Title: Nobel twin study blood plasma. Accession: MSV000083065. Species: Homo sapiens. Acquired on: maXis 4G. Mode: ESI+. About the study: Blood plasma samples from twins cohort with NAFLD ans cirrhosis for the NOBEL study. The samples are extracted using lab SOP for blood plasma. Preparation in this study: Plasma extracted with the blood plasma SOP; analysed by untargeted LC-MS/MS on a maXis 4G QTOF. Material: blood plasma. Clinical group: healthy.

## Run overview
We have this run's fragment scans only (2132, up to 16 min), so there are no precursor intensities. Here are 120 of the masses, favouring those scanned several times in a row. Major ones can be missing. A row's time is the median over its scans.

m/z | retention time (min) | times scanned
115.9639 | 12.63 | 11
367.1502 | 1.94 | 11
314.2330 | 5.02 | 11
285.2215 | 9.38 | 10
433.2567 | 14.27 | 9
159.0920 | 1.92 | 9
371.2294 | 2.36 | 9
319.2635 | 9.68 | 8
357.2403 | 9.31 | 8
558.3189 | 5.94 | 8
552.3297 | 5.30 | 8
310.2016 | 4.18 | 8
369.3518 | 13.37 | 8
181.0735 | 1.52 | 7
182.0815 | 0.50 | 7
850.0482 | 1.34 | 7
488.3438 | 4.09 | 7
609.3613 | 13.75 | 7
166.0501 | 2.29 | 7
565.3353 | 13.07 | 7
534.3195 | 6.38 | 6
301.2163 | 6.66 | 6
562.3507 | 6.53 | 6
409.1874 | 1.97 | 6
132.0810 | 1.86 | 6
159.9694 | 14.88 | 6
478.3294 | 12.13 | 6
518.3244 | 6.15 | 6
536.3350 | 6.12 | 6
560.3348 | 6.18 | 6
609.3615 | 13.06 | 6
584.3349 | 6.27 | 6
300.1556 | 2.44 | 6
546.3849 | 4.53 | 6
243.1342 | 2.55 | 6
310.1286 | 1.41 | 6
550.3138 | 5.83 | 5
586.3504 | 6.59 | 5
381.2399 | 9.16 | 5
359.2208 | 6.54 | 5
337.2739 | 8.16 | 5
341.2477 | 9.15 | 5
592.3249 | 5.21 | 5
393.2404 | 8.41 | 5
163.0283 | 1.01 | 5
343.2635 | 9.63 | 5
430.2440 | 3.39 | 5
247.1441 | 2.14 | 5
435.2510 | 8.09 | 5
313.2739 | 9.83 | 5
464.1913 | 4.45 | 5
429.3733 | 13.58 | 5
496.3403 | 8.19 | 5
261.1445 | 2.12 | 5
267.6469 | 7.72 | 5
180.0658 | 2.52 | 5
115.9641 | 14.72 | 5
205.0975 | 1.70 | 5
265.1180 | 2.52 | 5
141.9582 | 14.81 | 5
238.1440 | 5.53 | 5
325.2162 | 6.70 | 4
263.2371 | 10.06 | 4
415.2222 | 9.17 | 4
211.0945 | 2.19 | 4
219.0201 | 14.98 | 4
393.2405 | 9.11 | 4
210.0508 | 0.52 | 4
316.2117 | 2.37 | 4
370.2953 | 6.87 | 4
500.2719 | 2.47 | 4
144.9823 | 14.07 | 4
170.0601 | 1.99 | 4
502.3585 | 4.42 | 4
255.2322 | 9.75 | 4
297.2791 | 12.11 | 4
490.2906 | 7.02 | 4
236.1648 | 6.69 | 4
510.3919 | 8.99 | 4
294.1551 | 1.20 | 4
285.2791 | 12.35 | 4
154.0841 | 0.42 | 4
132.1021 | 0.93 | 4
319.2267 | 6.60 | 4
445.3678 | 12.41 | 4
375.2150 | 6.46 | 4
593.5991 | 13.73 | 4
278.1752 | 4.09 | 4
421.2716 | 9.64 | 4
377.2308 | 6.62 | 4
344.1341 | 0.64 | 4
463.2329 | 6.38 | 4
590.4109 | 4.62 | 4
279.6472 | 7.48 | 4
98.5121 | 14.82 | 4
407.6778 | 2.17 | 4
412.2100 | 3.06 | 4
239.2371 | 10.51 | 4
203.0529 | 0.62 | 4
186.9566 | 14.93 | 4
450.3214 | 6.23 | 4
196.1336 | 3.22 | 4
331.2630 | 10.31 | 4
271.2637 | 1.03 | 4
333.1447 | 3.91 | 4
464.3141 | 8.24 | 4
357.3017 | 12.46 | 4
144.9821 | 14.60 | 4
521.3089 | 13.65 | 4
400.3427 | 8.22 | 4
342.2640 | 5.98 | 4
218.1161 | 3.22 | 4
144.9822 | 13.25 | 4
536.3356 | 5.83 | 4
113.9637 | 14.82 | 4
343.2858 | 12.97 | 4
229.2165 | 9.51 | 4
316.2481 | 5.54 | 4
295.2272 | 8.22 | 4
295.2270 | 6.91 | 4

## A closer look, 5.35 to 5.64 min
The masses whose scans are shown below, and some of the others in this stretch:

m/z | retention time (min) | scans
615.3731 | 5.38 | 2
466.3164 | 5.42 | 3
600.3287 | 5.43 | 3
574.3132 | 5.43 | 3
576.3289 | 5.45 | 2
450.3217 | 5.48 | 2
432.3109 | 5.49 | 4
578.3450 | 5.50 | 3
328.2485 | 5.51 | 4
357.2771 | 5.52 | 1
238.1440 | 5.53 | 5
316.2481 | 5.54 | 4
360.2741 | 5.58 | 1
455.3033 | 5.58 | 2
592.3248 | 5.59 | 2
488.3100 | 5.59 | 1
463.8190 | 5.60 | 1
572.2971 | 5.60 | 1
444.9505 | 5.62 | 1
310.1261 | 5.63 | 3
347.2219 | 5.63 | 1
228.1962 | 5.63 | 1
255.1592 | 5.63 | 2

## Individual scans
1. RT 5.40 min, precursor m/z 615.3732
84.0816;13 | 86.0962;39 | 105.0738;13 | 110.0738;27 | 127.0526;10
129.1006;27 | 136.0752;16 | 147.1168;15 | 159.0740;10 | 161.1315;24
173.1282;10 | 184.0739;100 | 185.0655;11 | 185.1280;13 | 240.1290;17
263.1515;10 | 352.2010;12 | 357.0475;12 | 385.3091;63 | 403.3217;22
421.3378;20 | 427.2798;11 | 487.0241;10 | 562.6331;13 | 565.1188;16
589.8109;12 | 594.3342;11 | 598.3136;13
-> Fragments with one fitting formula: 173.1282 C8H17N2O2+, 147.1168 C11H15+, 86.0962 C5H12N+. Formula: undetermined. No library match.

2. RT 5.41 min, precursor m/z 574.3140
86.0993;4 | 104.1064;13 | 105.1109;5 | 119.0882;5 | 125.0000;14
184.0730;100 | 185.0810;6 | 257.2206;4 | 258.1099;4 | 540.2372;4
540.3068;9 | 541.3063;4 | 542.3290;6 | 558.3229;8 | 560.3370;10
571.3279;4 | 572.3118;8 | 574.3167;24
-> Ion formula C28H49NO9P+; adduct and structure open. A better scan would help confirm this. Estimated probability 0.93.
Peak formulas, by exact mass:
  258.1099: C8H21NO6P+
  185.0810: C9H13O4+
  184.0730: C5H15NO4P+
  125.0000: C2H6O4P+
  104.1064: C5H14NO+
Structure candidates for C28H50NO10P [M+H-H2O]+, most likely first:
  2-(prostaglandin E2)-glycero-3-phosphocholine, CCCCCC(O)C=CC1C(O)CC(=O)C1CC=CCCCC(=O)OC(CO)COP(=O)([O-])OCC[N+](C)(C)C, p=0.18
  2-(prostaglandin H2)-glycero-3-phosphocholine, CCCCCC(O)C=CC1C2CC(OO2)C1CC=CCCCC(=O)OC(CO)COP(=O)([O-])OCC[N+](C)(C)C, p=0.17
  something else, p=0.65

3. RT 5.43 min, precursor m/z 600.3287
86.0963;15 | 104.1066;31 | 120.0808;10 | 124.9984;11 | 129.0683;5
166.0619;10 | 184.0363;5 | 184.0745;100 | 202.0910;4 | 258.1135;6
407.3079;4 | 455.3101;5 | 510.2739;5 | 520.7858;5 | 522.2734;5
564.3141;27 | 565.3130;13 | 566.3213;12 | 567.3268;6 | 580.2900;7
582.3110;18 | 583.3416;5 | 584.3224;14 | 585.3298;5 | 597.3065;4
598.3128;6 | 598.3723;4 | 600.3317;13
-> Ion formula C30H51NO9P+; adduct and structure open. A better scan would help confirm this.

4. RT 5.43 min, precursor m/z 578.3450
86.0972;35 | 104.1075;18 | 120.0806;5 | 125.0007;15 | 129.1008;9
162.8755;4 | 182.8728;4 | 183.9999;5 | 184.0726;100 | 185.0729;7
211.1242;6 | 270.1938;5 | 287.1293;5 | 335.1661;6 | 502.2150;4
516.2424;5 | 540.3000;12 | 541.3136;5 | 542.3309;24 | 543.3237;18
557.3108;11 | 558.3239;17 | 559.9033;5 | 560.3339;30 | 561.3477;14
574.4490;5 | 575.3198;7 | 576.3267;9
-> Tentative composition C28H53NO9P+. Estimated probability 0.88. Class: Glycerophospholipids.
Peak formulas, by exact mass:
  560.3339: C28H51NO8P+ (loss of H2O)
  184.0726: C5H15NO4P+
  183.9999: C3H7NO6P+
  125.0007: C2H6O4P+
  120.0806: C8H10N+
  104.1075: C5H14NO+
  86.0972: C5H12N+

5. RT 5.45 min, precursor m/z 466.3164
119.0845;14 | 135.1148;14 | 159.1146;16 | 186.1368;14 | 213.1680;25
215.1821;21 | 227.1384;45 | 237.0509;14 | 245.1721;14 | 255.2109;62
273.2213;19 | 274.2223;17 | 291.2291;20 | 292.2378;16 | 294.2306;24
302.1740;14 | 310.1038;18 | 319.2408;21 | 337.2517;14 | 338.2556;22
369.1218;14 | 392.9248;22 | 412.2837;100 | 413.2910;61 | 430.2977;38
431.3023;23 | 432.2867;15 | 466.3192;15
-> Ion formula C26H44NO6+; adduct and structure open.

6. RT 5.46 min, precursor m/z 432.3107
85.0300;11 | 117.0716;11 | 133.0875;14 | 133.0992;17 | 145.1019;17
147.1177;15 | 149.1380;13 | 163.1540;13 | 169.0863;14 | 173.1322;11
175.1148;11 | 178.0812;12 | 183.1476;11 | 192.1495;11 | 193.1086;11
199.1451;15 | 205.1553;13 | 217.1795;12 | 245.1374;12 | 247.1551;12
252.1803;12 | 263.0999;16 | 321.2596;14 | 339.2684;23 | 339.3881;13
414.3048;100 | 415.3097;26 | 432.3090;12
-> Ion formula C26H42NO4+; adduct and structure open.

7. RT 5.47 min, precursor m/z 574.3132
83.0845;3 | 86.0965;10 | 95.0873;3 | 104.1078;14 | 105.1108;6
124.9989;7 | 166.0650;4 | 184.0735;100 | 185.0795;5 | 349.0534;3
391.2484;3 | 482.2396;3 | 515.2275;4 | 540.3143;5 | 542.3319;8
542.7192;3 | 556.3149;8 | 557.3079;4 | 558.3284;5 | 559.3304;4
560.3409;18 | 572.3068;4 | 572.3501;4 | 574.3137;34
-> Ion formula C28H49NO9P+; adduct and structure open. A better scan would help confirm this. Estimated probability 0.93.
Peak formulas, by exact mass:
  184.0735: C5H15NO4P+
  166.0650: C12H8N+
  124.9989: C2H6O4P+
  104.1078: C5H14NO+
  86.0965: C5H12N+
Structure candidates for C28H50NO10P [M+H-H2O]+, most likely first:
  2-(prostaglandin E2)-glycero-3-phosphocholine, CCCCCC(O)C=CC1C(O)CC(=O)C1CC=CCCCC(=O)OC(CO)COP(=O)([O-])OCC[N+](C)(C)C, p=0.18
  2-(prostaglandin H2)-glycero-3-phosphocholine, CCCCCC(O)C=CC1C2CC(OO2)C1CC=CCCCC(=O)OC(CO)COP(=O)([O-])OCC[N+](C)(C)C, p=0.17
  something else, p=0.65

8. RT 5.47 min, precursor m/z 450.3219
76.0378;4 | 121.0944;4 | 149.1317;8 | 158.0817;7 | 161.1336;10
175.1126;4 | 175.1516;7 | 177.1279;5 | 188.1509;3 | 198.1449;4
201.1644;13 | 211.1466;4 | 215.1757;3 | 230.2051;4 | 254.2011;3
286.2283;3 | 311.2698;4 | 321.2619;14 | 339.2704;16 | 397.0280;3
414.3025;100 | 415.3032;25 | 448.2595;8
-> Ion formula C26H44NO5+; adduct and structure open. A better scan would help confirm this.

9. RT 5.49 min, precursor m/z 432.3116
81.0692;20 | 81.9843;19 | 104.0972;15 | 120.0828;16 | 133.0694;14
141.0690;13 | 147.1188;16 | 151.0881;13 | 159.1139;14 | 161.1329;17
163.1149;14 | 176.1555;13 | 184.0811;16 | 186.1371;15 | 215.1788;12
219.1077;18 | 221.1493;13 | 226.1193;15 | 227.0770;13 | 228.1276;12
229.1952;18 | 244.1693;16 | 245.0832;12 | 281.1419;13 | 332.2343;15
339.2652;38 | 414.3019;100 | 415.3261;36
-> Ion formula C26H42NO4+; adduct and structure open. Much of the strong signal is not assigned to this ion.

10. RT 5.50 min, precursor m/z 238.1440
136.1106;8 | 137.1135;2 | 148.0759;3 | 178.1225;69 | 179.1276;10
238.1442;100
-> C13H20NO3+; most likely C13H19NO3 as [M+H]+. No structure assigned. A better scan would help confirm this. Estimated probability 0.83.
Peak formulas, by exact mass:
  238.1442: C13H20NO3+ (precursor)
  178.1225: C11H16NO+ (loss of C2H4O2)
  148.0759: C9H10NO+ (loss of C4H10O2)

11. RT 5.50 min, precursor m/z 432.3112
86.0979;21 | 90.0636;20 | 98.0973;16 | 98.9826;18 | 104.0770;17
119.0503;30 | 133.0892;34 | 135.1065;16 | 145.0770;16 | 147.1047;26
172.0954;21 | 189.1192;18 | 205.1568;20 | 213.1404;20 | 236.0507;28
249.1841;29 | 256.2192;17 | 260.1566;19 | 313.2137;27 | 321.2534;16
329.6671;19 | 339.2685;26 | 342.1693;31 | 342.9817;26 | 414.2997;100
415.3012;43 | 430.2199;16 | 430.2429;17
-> Ion formula C26H42NO4+; adduct and structure open. Much of the strong signal is not assigned to this ion.

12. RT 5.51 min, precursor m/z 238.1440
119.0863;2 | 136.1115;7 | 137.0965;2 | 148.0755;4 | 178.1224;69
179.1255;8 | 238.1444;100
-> C13H20NO3+; most likely C13H19NO3 as [M+H]+. No structure assigned. Estimated probability 0.85.
Peak formulas, by exact mass:
  238.1444: C13H20NO3+ (precursor)
  178.1224: C11H16NO+ (loss of C2H4O2)
  148.0755: C9H10NO+ (loss of C4H10O2)
  136.1115: C9H14N+

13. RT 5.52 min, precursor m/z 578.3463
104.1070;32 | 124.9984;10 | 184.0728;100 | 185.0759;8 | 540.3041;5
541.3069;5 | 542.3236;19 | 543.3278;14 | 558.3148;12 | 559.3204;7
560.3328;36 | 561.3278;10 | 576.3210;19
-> Ion formula C28H53NO9P+; adduct and structure open. Estimated probability 0.94. Class: Glycerophospholipids. A better scan would help confirm this.
Peak formulas, by exact mass:
  560.3328: C28H51NO8P+ (loss of H2O)
  542.3236: C28H49NO7P+ (loss of 2 H2O)
  184.0728: C5H15NO4P+
  104.1070: C5H14NO+

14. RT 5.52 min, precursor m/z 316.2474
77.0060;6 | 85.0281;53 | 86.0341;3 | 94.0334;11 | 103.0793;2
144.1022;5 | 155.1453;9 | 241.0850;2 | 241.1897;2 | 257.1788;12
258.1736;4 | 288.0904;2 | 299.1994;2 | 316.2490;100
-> Ion formula C17H34NO4+; adduct and structure open. Estimated probability 0.99.
Peak formulas, by exact mass:
  316.2490: C17H34NO4+ (precursor)
  144.1022: C7H14NO2+
  85.0281: C4H5O2+

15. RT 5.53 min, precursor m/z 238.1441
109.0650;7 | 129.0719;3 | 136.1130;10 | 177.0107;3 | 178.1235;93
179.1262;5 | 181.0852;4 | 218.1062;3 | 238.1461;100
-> Neutral losses: C2H4O2 to 178.1235. Fragments with one fitting formula: 109.0650 C7H9O+. Formula: undetermined. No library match.

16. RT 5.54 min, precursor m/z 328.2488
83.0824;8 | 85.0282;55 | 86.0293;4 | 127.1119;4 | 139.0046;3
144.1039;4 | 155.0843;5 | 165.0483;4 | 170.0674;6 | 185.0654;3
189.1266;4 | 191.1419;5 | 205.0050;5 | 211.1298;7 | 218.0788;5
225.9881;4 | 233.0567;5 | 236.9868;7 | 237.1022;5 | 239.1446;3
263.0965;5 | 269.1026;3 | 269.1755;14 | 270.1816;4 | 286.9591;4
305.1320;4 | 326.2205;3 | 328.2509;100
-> Neutral losses: C3H9N to 269.1755. Fragments with one fitting formula: 127.1119 C8H15O+, 85.0282 C4H5O2+. Tentative formulas, best first: C18H34NO4+, score 0.12. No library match.

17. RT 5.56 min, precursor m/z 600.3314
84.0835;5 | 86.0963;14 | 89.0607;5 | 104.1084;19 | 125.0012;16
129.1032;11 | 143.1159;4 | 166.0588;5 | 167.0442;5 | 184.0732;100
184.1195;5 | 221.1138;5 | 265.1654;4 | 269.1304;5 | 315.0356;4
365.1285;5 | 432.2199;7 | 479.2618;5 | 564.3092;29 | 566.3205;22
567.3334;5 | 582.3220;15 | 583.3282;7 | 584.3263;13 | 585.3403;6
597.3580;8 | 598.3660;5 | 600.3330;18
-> Tentatively the lipid LPC 22:6;O2 (C30H50NO9P, [M+H]+). A better scan would help confirm this. Estimated probability 0.58.
Peak formulas, by exact mass:
  600.3330: C30H51NO9P+ (precursor)
  564.3092: C30H47NO7P+ (loss of 2 H2O)
  269.1304: C14H22O3P+
  265.1654: C12H25O6+
  184.0732: C5H15NO4P+
  86.0963: C5H12N+

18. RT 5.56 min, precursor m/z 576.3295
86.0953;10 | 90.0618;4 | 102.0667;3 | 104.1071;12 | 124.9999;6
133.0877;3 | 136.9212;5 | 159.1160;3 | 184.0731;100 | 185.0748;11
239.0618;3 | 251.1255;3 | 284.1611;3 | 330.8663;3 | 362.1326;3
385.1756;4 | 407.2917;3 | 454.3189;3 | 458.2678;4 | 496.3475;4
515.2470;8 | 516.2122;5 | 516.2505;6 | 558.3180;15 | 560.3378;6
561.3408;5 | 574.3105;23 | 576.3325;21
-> C28H51NO9P+; most likely C28H50NO9P as [M+H]+. No structure assigned. Estimated probability 0.81.
Peak formulas, by exact mass:
  576.3325: C28H51NO9P+ (precursor)
  558.3180: C28H49NO8P+ (loss of H2O)
  458.2678: C23H41NO6P+
  184.0731: C5H15NO4P+
  124.9999: C2H6O4P+
  104.1071: C5H14NO+

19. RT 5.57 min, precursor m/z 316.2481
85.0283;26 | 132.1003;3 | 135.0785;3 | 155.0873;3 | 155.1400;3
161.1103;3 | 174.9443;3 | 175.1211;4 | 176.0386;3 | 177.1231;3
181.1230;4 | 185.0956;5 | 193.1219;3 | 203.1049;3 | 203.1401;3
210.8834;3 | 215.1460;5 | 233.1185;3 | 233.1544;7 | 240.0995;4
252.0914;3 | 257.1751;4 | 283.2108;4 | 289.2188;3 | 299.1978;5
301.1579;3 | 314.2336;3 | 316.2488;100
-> Tentative composition C17H34NO4+.

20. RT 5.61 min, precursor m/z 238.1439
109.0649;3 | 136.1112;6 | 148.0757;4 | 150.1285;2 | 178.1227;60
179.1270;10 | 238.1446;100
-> C13H20NO3+; most likely C13H19NO3 as [M+H]+. No structure assigned. Estimated probability 0.89.
Peak formulas, by exact mass:
  238.1446: C13H20NO3+ (precursor)
  178.1227: C11H16NO+ (loss of C2H4O2)
  150.1285: C10H16N+ (loss of C3H4O3)
  148.0757: C9H10NO+ (loss of C4H10O2)
  136.1112: C9H14N+
  109.0649: C7H9O+

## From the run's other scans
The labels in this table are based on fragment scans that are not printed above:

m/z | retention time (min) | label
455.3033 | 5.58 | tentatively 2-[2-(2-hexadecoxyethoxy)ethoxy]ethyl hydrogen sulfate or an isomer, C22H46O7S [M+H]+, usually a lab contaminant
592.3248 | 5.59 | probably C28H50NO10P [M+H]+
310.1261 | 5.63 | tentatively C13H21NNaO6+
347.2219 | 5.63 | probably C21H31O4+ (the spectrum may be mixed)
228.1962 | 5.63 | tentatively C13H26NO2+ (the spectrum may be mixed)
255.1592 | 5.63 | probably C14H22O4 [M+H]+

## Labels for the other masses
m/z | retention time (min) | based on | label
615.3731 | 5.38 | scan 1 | unknown
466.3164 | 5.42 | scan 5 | probably C26H44NO6+
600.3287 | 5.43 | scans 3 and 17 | tentatively LPC 22:6;O2, C30H50NO9P [M+H]+
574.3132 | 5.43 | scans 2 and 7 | probably C28H49NO9P+
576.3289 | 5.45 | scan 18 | probably C28H50NO9P [M+H]+
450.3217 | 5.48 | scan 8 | probably C26H44NO5+
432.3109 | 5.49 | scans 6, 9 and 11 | probably C26H42NO4+
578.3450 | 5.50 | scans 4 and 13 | tentatively C28H53NO9P+
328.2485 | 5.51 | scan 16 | unknown
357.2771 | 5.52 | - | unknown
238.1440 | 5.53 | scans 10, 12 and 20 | probably C13H19NO3 [M+H]+
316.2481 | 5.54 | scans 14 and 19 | C17H34NO4+
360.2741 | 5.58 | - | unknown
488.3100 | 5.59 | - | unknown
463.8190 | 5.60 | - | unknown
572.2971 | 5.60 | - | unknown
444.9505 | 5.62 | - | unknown